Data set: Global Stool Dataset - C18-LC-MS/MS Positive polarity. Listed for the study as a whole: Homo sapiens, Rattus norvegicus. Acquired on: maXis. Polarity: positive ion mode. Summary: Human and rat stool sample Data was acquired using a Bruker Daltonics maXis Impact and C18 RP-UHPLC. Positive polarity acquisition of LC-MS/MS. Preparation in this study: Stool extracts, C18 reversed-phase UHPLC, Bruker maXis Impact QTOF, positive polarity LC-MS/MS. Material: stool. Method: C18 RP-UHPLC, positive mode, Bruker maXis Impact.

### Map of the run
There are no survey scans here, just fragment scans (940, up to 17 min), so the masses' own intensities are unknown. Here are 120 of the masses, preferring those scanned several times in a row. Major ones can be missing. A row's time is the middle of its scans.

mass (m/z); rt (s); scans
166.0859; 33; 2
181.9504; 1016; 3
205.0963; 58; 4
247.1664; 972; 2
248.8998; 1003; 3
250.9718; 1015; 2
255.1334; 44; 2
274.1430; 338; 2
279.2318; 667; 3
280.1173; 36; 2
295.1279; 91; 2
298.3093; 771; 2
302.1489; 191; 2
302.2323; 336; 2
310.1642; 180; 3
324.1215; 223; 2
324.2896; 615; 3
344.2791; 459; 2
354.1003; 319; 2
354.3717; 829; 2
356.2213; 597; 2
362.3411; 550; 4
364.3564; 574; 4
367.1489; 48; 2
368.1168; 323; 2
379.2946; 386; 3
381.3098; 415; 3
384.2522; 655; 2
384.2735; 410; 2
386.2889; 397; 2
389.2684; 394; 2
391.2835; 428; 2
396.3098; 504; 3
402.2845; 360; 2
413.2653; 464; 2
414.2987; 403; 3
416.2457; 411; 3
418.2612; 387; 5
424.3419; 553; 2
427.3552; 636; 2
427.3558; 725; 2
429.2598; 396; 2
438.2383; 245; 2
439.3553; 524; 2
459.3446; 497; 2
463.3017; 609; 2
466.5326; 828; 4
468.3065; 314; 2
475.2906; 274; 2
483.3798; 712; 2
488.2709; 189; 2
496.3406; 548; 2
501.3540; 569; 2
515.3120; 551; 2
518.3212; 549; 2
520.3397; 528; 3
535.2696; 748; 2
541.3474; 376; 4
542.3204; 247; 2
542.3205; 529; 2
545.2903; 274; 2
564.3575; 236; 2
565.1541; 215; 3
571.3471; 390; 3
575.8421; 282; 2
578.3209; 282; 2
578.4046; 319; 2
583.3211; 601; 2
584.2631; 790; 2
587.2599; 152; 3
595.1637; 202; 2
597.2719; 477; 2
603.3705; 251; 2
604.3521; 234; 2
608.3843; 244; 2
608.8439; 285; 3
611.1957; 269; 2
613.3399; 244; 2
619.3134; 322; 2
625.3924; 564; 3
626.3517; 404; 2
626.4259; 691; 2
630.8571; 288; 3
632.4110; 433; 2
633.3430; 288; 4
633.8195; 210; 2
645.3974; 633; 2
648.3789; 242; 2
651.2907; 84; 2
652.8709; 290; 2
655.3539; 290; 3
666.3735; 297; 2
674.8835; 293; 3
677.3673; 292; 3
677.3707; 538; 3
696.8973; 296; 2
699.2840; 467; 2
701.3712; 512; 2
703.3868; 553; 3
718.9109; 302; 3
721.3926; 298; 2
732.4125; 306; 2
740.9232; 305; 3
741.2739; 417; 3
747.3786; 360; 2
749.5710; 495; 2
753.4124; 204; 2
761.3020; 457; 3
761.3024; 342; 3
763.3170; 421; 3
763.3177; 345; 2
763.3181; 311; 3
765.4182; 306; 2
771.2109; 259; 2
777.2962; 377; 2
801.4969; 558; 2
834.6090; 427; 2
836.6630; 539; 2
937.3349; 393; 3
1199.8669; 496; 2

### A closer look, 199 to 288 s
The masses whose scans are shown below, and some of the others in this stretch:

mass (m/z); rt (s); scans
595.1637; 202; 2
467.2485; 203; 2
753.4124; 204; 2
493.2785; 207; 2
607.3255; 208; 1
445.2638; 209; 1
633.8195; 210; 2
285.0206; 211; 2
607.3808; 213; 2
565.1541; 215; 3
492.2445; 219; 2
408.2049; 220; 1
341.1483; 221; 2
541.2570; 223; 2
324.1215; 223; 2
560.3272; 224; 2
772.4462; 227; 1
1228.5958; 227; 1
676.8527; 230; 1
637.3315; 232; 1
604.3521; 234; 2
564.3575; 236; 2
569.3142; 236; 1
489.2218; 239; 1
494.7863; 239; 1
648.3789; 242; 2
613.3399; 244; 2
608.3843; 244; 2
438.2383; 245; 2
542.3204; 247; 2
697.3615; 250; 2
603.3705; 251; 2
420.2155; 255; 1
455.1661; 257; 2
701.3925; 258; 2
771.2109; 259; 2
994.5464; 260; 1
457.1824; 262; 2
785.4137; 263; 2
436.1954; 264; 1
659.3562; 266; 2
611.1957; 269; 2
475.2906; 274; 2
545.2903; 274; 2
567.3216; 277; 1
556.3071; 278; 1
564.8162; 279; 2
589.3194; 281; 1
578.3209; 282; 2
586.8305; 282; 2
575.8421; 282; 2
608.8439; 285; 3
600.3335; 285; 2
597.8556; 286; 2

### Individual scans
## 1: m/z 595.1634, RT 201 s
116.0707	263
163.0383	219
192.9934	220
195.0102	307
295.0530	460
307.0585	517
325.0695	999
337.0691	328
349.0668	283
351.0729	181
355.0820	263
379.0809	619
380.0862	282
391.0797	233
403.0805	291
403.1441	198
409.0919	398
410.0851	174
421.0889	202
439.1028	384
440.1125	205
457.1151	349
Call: The ion is C27H31O15+.

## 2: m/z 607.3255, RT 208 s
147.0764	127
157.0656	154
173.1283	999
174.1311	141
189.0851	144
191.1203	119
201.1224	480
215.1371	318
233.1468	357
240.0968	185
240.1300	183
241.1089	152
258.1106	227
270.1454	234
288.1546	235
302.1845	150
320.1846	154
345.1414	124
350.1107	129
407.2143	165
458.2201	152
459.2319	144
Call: Ion C25H47N6O11+, likely [M+H]+ of C25H46N6O11; structure open. A better scan would help confirm this.
Peak assignments:
345.1414 = C15H23NO8+•
302.1845 = C17H24N3O2+
288.1546 = C12H22N3O5+
258.1106 = C15H16NO3+
241.1089 = C15H15NO2+•
240.1300 = C6H18N5O5+
240.0968 = C10H14N3O4+
201.1224 = C9H17N2O3+
173.1283 = C8H17N2O2+
147.0764 = C5H11N2O3+

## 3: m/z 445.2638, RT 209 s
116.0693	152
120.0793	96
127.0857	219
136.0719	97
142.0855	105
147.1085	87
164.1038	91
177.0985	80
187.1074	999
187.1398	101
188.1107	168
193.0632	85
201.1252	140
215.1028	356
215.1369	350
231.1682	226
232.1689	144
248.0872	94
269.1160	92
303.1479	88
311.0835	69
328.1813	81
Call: Ion C20H37N4O7+, likely [M+H]+ of C20H36N4O7; structure open. A better scan would help confirm this.
Possible structures for C20H36N4O7 [M+H]+ (probability):
13% CC(C)CC(NC(=O)C(NC(=O)C(N)CC(=O)O)C(C)C)C(=O)NC(C(=O)O)C(C)C (in silico)
4% CCC(C)C(NC(=O)C(NC(=O)C(N)CC(=O)O)C(C)C)C(=O)NC(C(=O)O)C(C)C (in silico)
83% none of these
Peak assignments:
269.1160 = C17H17O3+
248.0872 = C8H14N3O6+
232.1689 = C15H22NO+
231.1682 = C11H23N2O3+
215.1028 = C9H15N2O4+
201.1252 = C12H15N3+•
193.0632 = C14H9O+
187.1074 = C8H15N2O3+
142.0855 = C7H12NO2+
136.0719 = C3H10N3O3+
127.0857 = C6H11N2O+
120.0793 = C8H10N+
116.0693 = C5H10NO2+

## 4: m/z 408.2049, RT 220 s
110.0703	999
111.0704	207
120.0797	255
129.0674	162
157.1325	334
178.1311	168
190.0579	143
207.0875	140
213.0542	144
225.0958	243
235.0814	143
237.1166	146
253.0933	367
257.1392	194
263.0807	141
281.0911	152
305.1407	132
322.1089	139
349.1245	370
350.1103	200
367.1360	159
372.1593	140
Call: Fragments with one fitting formula: 120.0797 C8H10N+, 110.0703 C5H8N3+. Possible markers: 120.0797 (phenylalanine immonium), 110.0703 (histidine immonium).

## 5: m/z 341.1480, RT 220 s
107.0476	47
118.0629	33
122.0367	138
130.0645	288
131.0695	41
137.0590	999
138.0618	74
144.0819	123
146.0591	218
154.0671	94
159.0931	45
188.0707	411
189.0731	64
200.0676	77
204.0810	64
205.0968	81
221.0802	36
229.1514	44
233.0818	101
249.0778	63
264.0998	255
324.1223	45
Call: [M+H]+ of C19H20N2O4; best candidate, uncertain: COc1cc(CNC(Cc2c[nH]c3ccccc23)C(=O)O)ccc1O.
Possible structures for C19H20N2O4 [M+H]+ (probability):
58% COc1cc(CNC(Cc2c[nH]c3ccccc23)C(=O)O)ccc1O
3% COc1ccc(CNC(Cc2c[nH]c3ccccc23)C(=O)O)cc1O (in silico)
39% none of these
Peak assignments:
324.1223 = C19H18NO4+ (NH3 lost)
264.0998 = C17H14NO2+ (C2H7NO2 lost)
233.0818 = C16H11NO+•
205.0968 = C11H13N2O2+
188.0707 = C11H10NO2+
146.0591 = C9H8NO+
137.0590 = C8H9O2+
130.0645 = C9H8N+

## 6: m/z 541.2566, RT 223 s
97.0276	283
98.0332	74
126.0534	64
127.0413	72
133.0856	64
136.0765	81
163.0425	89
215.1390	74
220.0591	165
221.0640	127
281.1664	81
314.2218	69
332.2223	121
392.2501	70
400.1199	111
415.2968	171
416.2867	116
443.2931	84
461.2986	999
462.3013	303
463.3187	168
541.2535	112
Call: Precursor loses SO3 to 461.2986. Fragments with one fitting formula: 133.0856 C6H13O3+.

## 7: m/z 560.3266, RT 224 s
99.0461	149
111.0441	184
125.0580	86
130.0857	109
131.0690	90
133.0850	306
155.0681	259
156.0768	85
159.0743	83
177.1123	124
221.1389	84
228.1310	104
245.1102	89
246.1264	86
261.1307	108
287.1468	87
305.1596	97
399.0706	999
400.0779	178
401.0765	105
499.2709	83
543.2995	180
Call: The ion is C24H50NO13+. A better scan would help confirm this. Much of the strong signal is not assigned to this ion.

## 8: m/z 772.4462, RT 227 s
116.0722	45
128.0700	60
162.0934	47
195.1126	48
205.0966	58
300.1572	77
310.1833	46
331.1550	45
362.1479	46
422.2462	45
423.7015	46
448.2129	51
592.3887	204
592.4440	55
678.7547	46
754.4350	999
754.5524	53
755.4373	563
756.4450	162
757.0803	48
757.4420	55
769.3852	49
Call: Best ion formula, uncertain: C39H66NO14+.
Peak assignments:
754.4350 = C39H64NO13+ (H2O lost)
422.2462 = C30H32NO+
310.1833 = C13H28NO7+
300.1572 = C18H22NO3+
128.0700 = C6H10NO2+

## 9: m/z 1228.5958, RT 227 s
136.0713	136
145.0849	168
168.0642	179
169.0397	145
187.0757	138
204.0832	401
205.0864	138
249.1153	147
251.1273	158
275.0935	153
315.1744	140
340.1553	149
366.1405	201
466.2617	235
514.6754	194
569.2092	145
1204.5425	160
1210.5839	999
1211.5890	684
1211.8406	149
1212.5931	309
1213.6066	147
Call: Ion C56H94NO28+, likely [M+H]+ of C56H93NO28; structure open. A better scan would help confirm this.
Peak assignments:
1211.5890 = C56H93NO27+•
1210.5839 = C56H92NO27+ (H2O lost)
466.2617 = C21H40NO10+
366.1405 = C29H18+•
315.1744 = C23H23O+
275.0935 = C18H13NO2+•
251.1273 = C14H19O4+
168.0642 = C8H10NO3+
145.0849 = C7H13O3+

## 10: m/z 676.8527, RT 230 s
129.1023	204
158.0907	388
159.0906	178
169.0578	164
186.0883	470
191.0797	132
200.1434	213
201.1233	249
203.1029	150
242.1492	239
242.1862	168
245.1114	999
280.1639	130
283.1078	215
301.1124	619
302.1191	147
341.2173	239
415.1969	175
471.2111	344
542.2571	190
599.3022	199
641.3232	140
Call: Fragments with one fitting formula: 159.0906 C10H11N2+, 129.1023 C6H13N2O+. Possible markers: 159.0906 (tryptophan immonium).

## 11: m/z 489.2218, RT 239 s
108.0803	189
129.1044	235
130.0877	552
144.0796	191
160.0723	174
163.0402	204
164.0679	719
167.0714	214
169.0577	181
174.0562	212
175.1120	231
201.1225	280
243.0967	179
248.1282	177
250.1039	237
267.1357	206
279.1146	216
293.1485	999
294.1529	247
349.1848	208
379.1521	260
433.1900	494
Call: Fragments with one fitting formula: 144.0796 C10H10N+, 108.0803 C7H10N+.

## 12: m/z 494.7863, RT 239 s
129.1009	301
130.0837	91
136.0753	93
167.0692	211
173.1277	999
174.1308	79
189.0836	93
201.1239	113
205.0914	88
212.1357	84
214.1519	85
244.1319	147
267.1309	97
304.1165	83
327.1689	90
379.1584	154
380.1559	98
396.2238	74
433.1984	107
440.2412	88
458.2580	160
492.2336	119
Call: Fragments with one fitting formula: 136.0753 C8H10NO+.

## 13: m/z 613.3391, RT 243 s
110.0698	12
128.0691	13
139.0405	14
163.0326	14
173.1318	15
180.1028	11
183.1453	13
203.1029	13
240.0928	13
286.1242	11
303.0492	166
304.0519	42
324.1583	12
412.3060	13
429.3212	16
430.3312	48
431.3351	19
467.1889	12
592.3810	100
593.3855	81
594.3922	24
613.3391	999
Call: Best ion formula, uncertain: C26H54NaO14+. Another ion of the same compound would help confirm this.

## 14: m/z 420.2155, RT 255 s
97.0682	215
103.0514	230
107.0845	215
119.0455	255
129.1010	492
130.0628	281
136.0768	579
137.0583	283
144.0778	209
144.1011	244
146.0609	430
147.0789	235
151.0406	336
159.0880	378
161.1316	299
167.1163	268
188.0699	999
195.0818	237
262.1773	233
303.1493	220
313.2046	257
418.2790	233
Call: Fragments with one fitting formula: 161.1316 C12H17+, 107.0845 C8H11+.

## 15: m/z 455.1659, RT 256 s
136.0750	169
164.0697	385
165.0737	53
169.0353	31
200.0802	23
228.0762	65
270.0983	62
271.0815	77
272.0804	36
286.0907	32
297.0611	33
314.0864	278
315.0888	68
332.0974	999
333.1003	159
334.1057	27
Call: No annotation.

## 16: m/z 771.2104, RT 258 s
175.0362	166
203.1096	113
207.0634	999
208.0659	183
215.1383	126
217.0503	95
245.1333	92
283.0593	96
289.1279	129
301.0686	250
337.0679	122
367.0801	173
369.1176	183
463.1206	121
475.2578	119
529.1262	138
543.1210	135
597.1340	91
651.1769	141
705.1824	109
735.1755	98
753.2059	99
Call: The ion is C37H39O18+. A better scan would help confirm this.
Peak assignments:
463.1206 = C22H23O11+
369.1176 = C17H21O9+
367.0801 = C20H15O7+
337.0679 = C19H13O6+
301.0686 = C16H13O6+
289.1279 = C13H21O7+
283.0593 = C16H11O5+
207.0634 = C11H11O4+

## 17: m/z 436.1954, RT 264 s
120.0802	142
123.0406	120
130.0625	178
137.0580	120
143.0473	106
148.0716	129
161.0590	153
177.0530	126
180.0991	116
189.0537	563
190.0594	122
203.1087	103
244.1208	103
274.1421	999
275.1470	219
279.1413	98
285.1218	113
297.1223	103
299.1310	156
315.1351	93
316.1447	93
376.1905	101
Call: Best ion formula, uncertain: C22H30NO8+.
Peak assignments:
279.1413 = C12H23O7+
274.1421 = C16H20NO3+
189.0537 = C11H9O3+
177.0530 = C10H9O3+
161.0590 = C10H9O2+
120.0802 = C8H10N+

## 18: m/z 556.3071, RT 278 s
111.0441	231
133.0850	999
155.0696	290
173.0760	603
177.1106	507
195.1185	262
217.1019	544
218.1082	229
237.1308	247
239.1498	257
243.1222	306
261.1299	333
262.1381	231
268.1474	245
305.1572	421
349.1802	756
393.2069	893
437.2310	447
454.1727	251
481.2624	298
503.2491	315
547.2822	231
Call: Fragments with one fitting formula: 155.0696 C8H11O3+, 111.0441 C6H7O2+.

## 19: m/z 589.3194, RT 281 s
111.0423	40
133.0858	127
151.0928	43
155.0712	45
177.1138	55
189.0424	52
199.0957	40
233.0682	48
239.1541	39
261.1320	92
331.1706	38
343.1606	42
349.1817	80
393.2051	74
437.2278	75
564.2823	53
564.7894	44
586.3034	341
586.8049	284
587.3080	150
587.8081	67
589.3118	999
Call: Fragments with one fitting formula: 133.0858 C6H13O3+. Possible markers: 133.0858 (polyethylene glycol unit).

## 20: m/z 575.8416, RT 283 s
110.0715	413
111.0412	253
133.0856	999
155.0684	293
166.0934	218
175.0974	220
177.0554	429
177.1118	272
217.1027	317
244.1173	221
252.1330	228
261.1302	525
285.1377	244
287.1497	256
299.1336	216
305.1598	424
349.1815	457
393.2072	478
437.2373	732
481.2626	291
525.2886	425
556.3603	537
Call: Fragments with one fitting formula: 133.0856 C6H13O3+. Possible markers: 133.0856 (polyethylene glycol unit).

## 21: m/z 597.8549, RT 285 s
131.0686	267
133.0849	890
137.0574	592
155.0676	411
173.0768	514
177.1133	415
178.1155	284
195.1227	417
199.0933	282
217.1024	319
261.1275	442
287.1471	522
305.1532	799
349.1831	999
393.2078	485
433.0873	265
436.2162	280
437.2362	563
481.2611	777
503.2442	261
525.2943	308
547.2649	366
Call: Not annotated.

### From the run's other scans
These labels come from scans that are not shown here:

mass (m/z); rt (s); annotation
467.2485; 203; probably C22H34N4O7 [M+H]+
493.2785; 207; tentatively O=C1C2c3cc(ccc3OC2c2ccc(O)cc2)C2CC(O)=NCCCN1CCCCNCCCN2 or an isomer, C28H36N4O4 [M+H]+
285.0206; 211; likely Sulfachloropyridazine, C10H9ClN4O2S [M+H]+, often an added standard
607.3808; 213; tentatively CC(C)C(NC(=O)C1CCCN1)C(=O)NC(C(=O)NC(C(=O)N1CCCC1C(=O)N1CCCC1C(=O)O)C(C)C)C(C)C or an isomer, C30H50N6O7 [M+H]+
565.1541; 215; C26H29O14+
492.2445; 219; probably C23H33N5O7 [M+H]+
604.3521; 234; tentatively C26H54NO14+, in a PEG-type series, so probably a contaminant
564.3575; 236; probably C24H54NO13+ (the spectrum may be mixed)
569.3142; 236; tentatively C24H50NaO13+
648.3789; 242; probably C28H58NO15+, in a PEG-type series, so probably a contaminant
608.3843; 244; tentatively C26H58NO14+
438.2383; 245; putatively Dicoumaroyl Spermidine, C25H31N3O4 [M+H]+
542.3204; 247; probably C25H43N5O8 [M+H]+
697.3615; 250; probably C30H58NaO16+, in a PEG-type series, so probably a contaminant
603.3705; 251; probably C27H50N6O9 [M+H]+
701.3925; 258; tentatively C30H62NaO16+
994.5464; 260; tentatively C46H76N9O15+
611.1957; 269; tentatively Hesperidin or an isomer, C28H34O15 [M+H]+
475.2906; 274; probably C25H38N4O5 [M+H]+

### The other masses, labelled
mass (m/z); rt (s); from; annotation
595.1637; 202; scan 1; probably C27H31O15+
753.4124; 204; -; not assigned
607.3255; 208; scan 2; probably C25H46N6O11 [M+H]+
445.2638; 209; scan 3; probably C20H36N4O7 [M+H]+
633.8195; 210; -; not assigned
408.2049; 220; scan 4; not assigned
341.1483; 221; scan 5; tentatively COc1cc(CNC(Cc2c[nH]c3ccccc23)C(=O)O)ccc1O, C19H20N2O4 [M+H]+
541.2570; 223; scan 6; not assigned
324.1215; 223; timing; probably [M+H-NH3]+ of the molecule that gives 341.1483 (tentatively COc1cc(CNC(Cc2c[nH]c3ccccc23)C(=O)O)ccc1O)
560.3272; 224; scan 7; probably C24H50NO13+ (the spectrum may be mixed), in a PEG-type series, so probably a contaminant
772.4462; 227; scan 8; tentatively C39H66NO14+
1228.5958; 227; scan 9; probably C56H93NO28 [M+H]+
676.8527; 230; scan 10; not assigned
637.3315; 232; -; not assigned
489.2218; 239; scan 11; not assigned
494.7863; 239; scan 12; not assigned
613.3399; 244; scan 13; tentatively C26H54NaO14+
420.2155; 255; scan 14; not assigned
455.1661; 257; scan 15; not assigned
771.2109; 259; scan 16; probably C37H39O18+
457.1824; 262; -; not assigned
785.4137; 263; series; probably a PEG-type polymer or detergent, in a series 44.026 Da apart in neutral mass
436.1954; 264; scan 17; tentatively C22H30NO8+
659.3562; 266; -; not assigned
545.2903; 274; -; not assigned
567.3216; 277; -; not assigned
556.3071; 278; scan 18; not assigned
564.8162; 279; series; probably a PEG-type polymer or detergent, in a series 44.026 Da apart in neutral mass
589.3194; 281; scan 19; not assigned
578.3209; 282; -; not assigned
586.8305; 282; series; probably a PEG-type polymer or detergent, in a series 44.026 Da apart in neutral mass
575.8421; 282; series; probably a PEG-type polymer or detergent, in a series 44.026 Da apart in neutral mass
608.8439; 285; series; probably a PEG-type polymer or detergent, in a series 44.026 Da apart in neutral mass
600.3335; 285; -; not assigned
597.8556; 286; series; probably a PEG-type polymer or detergent, in a series 44.026 Da apart in neutral mass

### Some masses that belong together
- At 221 s, 2 masses probably come from one molecule, tentatively COc1cc(CNC(Cc2c[nH]c3ccccc23)C(=O)O)ccc1O (C19H20N2O4): 341.1483 [M+H]+ and 324.1215 [M+H-NH3]+.